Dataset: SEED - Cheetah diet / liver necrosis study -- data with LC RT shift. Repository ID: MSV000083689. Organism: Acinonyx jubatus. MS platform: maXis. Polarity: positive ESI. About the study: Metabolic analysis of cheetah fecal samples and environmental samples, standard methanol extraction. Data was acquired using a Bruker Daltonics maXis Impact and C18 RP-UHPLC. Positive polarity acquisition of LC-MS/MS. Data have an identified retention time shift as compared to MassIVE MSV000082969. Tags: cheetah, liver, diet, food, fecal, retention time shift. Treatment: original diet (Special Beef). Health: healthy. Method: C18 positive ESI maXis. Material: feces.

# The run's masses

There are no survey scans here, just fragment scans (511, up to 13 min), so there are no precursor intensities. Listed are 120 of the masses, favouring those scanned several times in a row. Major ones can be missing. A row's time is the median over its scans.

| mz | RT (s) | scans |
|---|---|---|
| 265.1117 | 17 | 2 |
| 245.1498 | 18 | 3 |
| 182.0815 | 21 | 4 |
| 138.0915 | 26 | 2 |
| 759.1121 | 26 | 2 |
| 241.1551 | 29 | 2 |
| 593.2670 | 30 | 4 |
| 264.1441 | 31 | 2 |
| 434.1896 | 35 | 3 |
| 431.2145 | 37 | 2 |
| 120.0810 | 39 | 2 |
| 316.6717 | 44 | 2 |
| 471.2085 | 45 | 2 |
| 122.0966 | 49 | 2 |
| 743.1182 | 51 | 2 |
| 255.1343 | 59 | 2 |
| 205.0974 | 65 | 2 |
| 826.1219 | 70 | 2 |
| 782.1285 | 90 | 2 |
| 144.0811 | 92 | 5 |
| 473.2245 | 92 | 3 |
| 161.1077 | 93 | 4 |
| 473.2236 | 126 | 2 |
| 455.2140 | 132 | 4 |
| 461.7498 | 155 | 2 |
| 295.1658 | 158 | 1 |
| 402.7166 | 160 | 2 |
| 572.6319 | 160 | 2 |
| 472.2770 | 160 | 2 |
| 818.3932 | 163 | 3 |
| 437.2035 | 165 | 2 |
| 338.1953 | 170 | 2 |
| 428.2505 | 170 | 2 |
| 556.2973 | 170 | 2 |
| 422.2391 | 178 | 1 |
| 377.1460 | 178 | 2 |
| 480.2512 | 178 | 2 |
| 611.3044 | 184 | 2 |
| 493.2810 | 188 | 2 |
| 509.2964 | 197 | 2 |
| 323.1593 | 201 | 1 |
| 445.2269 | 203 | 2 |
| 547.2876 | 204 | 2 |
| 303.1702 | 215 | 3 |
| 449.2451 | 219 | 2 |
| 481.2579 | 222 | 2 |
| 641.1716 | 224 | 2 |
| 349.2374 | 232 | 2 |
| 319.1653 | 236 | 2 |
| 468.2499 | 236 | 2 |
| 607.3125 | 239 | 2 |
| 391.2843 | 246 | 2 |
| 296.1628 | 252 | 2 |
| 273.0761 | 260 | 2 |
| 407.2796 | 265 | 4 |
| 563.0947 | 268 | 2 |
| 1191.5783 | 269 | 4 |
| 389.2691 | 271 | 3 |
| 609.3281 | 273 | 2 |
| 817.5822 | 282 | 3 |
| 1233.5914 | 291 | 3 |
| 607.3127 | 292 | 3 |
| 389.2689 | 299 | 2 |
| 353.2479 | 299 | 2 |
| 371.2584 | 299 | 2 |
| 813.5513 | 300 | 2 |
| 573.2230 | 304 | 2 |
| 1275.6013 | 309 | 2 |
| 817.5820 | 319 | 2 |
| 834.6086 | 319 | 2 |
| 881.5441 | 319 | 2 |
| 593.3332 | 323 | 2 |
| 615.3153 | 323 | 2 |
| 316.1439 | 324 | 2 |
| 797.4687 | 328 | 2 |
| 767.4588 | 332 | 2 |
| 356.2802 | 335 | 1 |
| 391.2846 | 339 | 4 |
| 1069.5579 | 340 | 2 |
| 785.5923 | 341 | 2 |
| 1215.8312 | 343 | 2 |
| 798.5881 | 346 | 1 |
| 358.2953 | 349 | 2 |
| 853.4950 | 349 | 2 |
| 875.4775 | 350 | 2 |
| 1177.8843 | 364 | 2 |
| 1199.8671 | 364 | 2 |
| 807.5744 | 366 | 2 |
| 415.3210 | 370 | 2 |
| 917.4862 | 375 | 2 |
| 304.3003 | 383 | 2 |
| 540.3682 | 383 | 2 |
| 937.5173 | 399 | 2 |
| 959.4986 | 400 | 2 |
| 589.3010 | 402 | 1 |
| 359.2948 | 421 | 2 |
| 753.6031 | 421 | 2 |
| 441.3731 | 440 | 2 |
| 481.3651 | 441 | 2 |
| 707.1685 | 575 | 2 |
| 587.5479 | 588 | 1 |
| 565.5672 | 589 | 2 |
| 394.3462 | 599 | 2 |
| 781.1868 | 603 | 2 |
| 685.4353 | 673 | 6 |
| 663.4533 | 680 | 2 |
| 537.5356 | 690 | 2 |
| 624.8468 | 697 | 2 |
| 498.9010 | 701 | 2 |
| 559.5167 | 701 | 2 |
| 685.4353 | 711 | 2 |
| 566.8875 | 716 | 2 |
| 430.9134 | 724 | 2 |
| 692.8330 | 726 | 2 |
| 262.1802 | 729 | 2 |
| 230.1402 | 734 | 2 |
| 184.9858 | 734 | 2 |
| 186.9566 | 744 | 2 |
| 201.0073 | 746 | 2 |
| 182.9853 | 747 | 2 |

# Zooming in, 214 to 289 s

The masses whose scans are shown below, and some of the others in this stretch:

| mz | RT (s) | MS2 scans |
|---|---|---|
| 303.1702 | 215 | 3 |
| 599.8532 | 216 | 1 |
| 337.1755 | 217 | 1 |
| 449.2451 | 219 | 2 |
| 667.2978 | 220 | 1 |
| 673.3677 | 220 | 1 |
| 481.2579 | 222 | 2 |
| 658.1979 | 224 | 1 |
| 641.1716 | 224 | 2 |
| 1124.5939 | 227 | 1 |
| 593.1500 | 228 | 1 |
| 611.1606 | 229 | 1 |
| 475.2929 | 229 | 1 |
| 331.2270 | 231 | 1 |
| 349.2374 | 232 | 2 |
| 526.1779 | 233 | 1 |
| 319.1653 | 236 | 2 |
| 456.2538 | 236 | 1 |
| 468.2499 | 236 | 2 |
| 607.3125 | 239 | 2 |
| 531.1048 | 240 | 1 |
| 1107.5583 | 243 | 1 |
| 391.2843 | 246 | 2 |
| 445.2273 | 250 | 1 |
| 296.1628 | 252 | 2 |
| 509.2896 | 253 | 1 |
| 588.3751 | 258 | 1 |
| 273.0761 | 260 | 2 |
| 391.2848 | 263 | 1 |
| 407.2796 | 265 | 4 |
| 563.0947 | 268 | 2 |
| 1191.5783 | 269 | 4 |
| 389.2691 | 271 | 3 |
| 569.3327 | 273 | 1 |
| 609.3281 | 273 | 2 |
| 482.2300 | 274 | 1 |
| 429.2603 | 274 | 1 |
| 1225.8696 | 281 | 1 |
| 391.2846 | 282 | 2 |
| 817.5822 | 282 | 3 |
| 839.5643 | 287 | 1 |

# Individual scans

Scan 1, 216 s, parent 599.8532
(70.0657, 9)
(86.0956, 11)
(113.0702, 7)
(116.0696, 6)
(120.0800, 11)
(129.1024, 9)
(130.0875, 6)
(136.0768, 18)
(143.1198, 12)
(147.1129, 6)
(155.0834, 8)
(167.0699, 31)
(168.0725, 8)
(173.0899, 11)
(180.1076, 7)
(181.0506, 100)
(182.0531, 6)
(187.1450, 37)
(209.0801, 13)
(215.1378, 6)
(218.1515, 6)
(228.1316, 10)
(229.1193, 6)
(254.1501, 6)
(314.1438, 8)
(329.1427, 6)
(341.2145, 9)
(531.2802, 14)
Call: By mass alone: 147.1129 C6H15N2O2+, 129.1024 C6H13N2O+, 70.0657 C4H8N+. Formula: undetermined. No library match.

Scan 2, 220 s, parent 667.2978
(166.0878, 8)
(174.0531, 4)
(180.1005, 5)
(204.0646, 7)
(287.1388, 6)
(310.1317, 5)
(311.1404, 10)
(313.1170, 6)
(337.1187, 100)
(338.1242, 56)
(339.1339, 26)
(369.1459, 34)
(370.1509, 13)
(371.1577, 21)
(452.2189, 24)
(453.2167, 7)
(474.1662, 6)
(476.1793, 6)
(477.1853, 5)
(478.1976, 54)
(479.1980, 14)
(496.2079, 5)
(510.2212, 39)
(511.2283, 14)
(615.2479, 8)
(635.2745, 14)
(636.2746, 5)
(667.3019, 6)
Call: C34H43N4O10+; most likely C34H42N4O10 as [M+H]+. No structure assigned. Likely class: Tetrapyrroles and derivatives.
Ranked candidates for C34H42N4O10 [M+H]+:
- COC(=O)C1C(=O)c2c([nH]c(CC3NC(=O)C(C)=C3CCO)c2C)C1c1[nH]c(CC2NC(=O)C(C(O)CO)=C2C)c(C)c1CCC(=O)O (in silico) 0.16
- something else 0.84

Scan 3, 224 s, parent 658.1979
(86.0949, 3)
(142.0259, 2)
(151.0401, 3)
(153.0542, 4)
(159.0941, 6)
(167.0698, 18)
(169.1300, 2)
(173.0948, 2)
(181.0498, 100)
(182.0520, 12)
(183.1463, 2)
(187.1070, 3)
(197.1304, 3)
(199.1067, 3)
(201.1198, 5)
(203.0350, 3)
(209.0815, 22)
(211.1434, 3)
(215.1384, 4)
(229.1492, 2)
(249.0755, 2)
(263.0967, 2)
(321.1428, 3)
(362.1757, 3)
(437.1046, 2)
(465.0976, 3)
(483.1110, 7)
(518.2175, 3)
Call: Best ion formula, uncertain: C28H36NO17+.

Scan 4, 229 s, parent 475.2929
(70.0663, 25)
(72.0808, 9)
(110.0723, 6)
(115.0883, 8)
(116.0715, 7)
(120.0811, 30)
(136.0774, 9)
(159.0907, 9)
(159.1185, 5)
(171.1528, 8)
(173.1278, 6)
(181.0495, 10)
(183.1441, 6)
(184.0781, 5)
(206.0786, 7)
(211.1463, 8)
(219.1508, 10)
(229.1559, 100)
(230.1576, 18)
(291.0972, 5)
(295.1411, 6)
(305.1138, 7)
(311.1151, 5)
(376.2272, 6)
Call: C25H39N4O5+; most likely C25H38N4O5 as [M+H]+. No structure assigned.
Ranked candidates for C25H38N4O5 [M+H]+:
- CCC(C)C(NC(=O)C1CCCN1C(=O)C(Cc1ccccc1)NC(=O)C(N)C(C)C)C(=O)O (in silico) 0.12
- CC(C)CC(NC(=O)C1CCCN1C(=O)C(Cc1ccccc1)NC(=O)C(N)C(C)C)C(=O)O (in silico) 0.05
- something else 0.83

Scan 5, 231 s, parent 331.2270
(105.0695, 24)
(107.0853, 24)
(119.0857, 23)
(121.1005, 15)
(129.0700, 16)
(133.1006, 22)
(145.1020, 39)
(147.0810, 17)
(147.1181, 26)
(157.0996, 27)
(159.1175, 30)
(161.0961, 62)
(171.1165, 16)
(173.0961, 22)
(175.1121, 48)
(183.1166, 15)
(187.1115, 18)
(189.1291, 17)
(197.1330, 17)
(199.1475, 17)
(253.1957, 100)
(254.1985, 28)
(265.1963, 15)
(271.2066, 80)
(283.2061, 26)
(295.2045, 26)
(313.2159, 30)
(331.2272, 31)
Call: Level 3: related to the [M+H-H2O]+ ion of 7-hydroxy-1,4a-dimethyl-9-oxo-7-propan-2-yl-2,3,4,4b,5,6,10,10a-octahydrophenanthrene-1-carboxylic acid, CC(C)C1(O)C=C2C(=O)CC3C(C)(C(=O)O)CCCC3(C)C2CC1, with +CH2 (+14.0157 Da). Ion formula C21H31O3+. Treat the relationship as a lead only.

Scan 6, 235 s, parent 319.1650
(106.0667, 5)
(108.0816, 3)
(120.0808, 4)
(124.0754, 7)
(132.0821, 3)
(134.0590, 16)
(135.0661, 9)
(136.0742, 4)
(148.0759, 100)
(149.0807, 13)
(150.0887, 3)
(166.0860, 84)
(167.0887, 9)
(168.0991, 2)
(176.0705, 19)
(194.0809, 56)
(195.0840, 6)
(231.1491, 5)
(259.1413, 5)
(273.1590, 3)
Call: C17H23N2O4+; most likely C17H22N2O4 as [M+H]+. No structure assigned.

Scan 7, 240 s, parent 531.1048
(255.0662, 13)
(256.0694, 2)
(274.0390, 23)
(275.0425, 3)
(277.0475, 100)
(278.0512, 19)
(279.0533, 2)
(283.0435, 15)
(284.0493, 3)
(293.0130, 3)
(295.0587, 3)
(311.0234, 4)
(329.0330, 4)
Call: Ion formula C30H20NaO8+; adduct and structure open.

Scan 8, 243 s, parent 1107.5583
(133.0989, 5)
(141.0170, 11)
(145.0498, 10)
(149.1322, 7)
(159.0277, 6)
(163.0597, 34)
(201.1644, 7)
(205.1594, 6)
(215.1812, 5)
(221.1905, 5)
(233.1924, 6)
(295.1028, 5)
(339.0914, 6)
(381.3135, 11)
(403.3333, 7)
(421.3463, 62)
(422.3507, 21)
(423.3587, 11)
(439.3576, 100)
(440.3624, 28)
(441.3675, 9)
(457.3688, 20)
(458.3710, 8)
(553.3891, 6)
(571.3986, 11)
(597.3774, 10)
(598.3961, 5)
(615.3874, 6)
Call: Assigned product ions: 457.3688 C30H49O3+, 439.3576 C30H47O2+, 421.3463 C30H45O+, 163.0597 C6H11O5+. Level 3: C53H86O24 | [M+H]+ | CC1(C)CC2C3=CCC4C5(C)CCC(OC6OC(C(=O)O)C(O)C(O)C6OC6OC(CO)C(O)C(O)C6O)C(C)(CO)C5CCC4(C)C3(C)CCC2(C)C(OC2OCC(O)C(OC3OC(CO)C(O)C(O)C3O)C2O)C1O or isomer. Belongs to Lipids and lipid-like molecules > Prenol lipids.

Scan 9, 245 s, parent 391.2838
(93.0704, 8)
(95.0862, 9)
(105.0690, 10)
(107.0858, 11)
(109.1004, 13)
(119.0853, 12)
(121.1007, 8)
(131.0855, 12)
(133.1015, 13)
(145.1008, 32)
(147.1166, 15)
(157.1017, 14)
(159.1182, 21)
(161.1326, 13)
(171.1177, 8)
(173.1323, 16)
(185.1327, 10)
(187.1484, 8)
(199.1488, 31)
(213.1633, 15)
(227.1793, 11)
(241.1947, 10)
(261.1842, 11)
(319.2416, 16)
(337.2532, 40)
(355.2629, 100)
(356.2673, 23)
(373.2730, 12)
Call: Losses: H4O2 (two waters) to 355.2629. Putatively cholic acid (C24H40O5, [M+H-H2O]+): CC(CCC(=O)O)C1CCC2C3C(O)CC4CC(O)CCC4(C)C3CC(O)C12C

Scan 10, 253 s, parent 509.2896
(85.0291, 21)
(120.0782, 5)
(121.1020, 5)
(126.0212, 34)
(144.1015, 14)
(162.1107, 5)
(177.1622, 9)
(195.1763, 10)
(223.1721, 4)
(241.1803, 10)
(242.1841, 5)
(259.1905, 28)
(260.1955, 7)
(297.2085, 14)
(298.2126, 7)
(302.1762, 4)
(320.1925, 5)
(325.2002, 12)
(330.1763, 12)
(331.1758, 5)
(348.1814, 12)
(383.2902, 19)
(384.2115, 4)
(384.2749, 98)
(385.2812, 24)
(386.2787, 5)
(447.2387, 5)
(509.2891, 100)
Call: C23H45N2O8S+; most likely C23H44N2O8S as [M+H]+. No structure assigned. Likely class: Fatty Acyls.
Ranked candidates for C23H44N2O8S [M+H]+:
- C[N+](C)(C)CC(CC(=O)[O-])OC(=O)CCCCCCCCCCCCC(=O)NCCS(=O)(=O)O (in silico) 0.22
- something else 0.78

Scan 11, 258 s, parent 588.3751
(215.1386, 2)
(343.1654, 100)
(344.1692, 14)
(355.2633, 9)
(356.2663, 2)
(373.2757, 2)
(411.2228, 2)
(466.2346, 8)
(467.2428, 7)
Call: C31H50N5O6+; most likely C31H49N5O6 as [M+H]+. No structure assigned.
Ranked candidates for C31H49N5O6 [M+H]+:
- CCC(C)C(NC(=O)C(N)Cc1ccccc1)C(=O)NC(C(=O)N1CCCC1C(=O)NC(C(=O)O)C(C)C)C(C)CC (in silico) 0.07
- CC(C)CC(NC(=O)C(N)Cc1ccccc1)C(=O)NC(CC(C)C)C(=O)N1CCCC1C(=O)NC(C(=O)O)C(C)C (in silico) 0.05
- something else 0.88

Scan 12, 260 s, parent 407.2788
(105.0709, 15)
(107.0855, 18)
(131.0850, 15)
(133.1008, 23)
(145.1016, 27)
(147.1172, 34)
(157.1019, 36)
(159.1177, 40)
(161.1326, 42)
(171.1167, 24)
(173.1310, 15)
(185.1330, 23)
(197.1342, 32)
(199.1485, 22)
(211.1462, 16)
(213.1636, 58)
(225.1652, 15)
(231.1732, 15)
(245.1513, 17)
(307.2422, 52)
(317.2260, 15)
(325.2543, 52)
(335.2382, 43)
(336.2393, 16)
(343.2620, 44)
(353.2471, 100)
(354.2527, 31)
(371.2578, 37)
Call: Level 2: 3-alpha-7-beta-12-keto | C24H38O5 | [M+H]+ | CC(CCC(=O)O)C1CCC2C3C(O)CC4CC(O)CCC4(C)C3CC(=O)C12C

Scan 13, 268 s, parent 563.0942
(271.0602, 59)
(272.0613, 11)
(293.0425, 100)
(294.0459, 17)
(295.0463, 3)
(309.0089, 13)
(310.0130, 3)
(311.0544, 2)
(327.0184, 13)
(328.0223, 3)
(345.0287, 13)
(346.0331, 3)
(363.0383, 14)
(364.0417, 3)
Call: Assigned ions: 293.0425 C15H10NaO5+, 271.0602 C15H11O5+. Ion formula C30H20NaO10+; adduct and structure open. Likely class: Isoflavonoids.

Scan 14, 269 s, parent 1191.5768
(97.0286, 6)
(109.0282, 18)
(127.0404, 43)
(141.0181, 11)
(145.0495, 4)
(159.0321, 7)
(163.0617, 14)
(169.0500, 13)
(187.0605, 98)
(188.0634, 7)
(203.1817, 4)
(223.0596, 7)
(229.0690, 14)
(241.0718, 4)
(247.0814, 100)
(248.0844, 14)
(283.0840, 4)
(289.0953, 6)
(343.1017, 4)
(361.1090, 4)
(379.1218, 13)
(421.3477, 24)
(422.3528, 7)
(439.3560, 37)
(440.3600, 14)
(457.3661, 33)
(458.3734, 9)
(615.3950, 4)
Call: Fragment formulas: 247.0814 C10H15O7+, 187.0605 C8H11O5+. C57H91O26+; most likely C57H90O26 as [M+H]+. No structure assigned. Likely class: Organooxygen compounds.

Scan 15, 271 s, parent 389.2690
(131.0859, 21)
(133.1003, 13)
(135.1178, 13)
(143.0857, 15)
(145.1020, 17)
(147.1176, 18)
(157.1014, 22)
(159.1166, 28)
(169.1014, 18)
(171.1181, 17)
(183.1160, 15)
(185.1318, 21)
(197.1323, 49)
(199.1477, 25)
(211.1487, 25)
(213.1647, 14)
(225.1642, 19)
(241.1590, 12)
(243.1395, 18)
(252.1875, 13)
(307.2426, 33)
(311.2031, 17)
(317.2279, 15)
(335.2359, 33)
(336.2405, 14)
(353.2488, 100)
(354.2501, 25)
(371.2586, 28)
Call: Assigned ions: 353.2488 C24H33O2+, 307.2426 C23H31+, 197.1323 C15H17+. Ion formula C24H37O4+; adduct and structure open. Likely class: Steroids and steroid derivatives.

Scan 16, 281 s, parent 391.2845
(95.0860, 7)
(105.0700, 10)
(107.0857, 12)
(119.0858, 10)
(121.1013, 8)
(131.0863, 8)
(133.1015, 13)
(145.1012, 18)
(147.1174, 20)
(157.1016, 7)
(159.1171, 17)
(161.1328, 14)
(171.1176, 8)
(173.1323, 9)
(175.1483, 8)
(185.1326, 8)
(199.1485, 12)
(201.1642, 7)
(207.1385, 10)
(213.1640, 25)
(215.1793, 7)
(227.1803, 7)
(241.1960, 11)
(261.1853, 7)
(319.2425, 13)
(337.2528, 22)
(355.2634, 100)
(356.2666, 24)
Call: Ion formula C24H39O4+; adduct and structure open. Possibly formed in the source.

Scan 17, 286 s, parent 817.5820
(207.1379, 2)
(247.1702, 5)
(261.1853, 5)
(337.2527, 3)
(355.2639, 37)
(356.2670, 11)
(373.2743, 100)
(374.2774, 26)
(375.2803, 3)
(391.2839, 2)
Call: Ion formula C48H81O10+; adduct and structure open. Likely class: Steroids and steroid derivatives.

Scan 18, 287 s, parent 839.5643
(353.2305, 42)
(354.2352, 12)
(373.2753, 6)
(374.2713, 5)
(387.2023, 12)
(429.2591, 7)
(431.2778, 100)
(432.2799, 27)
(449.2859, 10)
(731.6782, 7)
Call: Assigned ions: 449.2859 C33H37O+, 431.2778 C24H40NaO5+, 429.2591 C33H33+, 387.2023 C19H31O8+, 373.2753 C24H37O3+, 353.2305 C18H34NaO5+. Ion formula C48H80NaO10+; adduct and structure open.

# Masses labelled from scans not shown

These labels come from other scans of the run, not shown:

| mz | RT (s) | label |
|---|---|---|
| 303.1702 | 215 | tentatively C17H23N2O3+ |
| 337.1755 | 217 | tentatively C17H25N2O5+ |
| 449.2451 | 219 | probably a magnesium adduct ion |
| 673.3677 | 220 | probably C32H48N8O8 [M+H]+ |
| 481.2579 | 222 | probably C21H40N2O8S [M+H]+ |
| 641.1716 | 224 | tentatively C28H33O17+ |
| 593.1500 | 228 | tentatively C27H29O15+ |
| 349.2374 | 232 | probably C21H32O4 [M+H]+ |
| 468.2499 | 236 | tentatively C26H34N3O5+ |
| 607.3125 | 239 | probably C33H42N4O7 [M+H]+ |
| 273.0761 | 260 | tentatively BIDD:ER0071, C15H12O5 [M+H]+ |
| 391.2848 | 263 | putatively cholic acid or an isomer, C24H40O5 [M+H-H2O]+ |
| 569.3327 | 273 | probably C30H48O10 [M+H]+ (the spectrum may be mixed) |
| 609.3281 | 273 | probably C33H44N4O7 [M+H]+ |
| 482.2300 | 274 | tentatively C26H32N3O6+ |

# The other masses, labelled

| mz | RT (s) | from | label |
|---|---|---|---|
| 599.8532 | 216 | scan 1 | unknown |
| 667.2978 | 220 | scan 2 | probably C34H42N4O10 [M+H]+ |
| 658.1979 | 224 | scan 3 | tentatively C28H36NO17+ |
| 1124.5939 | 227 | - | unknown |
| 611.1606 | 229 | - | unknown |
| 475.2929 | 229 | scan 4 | probably C25H38N4O5 [M+H]+ |
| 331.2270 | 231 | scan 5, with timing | probably [M+H-H2O]+ of the molecule that gives 349.2374 (C21H32O4) |
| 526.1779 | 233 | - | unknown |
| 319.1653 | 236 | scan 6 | probably C17H22N2O4 [M+H]+ |
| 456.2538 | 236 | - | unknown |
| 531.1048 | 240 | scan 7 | C30H20NaO8+ |
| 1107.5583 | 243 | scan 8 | tentatively CC1(C)CC2C3=CCC4C5(C)CCC(OC6OC(C(=O)O)C(O)C(O)C6OC6OC(CO)C(O)C(O)C6O)C(C)(CO)C5CCC4(C)C3(C)CCC2(C)C(OC2OCC(O)C(OC3OC(CO)C(O)C(O)C3O)C2O)C1O or an isomer, C53H86O24 [M+H]+ |
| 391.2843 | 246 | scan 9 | putatively cholic acid, C24H40O5 [M+H-H2O]+ |
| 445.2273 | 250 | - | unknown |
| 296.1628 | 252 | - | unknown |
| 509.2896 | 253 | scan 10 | probably C23H44N2O8S [M+H]+ |
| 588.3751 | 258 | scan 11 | probably C31H49N5O6 [M+H]+ |
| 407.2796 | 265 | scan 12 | putatively 3-alpha-7-beta-12-keto, C24H38O5 [M+H]+ |
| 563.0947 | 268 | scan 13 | C30H20NaO10+ |
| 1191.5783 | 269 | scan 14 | probably C57H90O26 [M+H]+ |
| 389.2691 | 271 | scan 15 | C24H37O4+ |
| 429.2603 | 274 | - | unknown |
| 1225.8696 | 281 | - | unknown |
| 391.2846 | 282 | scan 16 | C24H39O4+ |
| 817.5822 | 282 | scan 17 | C48H81O10+ |
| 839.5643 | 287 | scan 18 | C48H80NaO10+ |

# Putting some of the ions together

- At 232 s, 2 masses probably come from one molecule, C21H32O4: 349.2374 [M+H]+ and 331.2270 [M+H-H2O]+.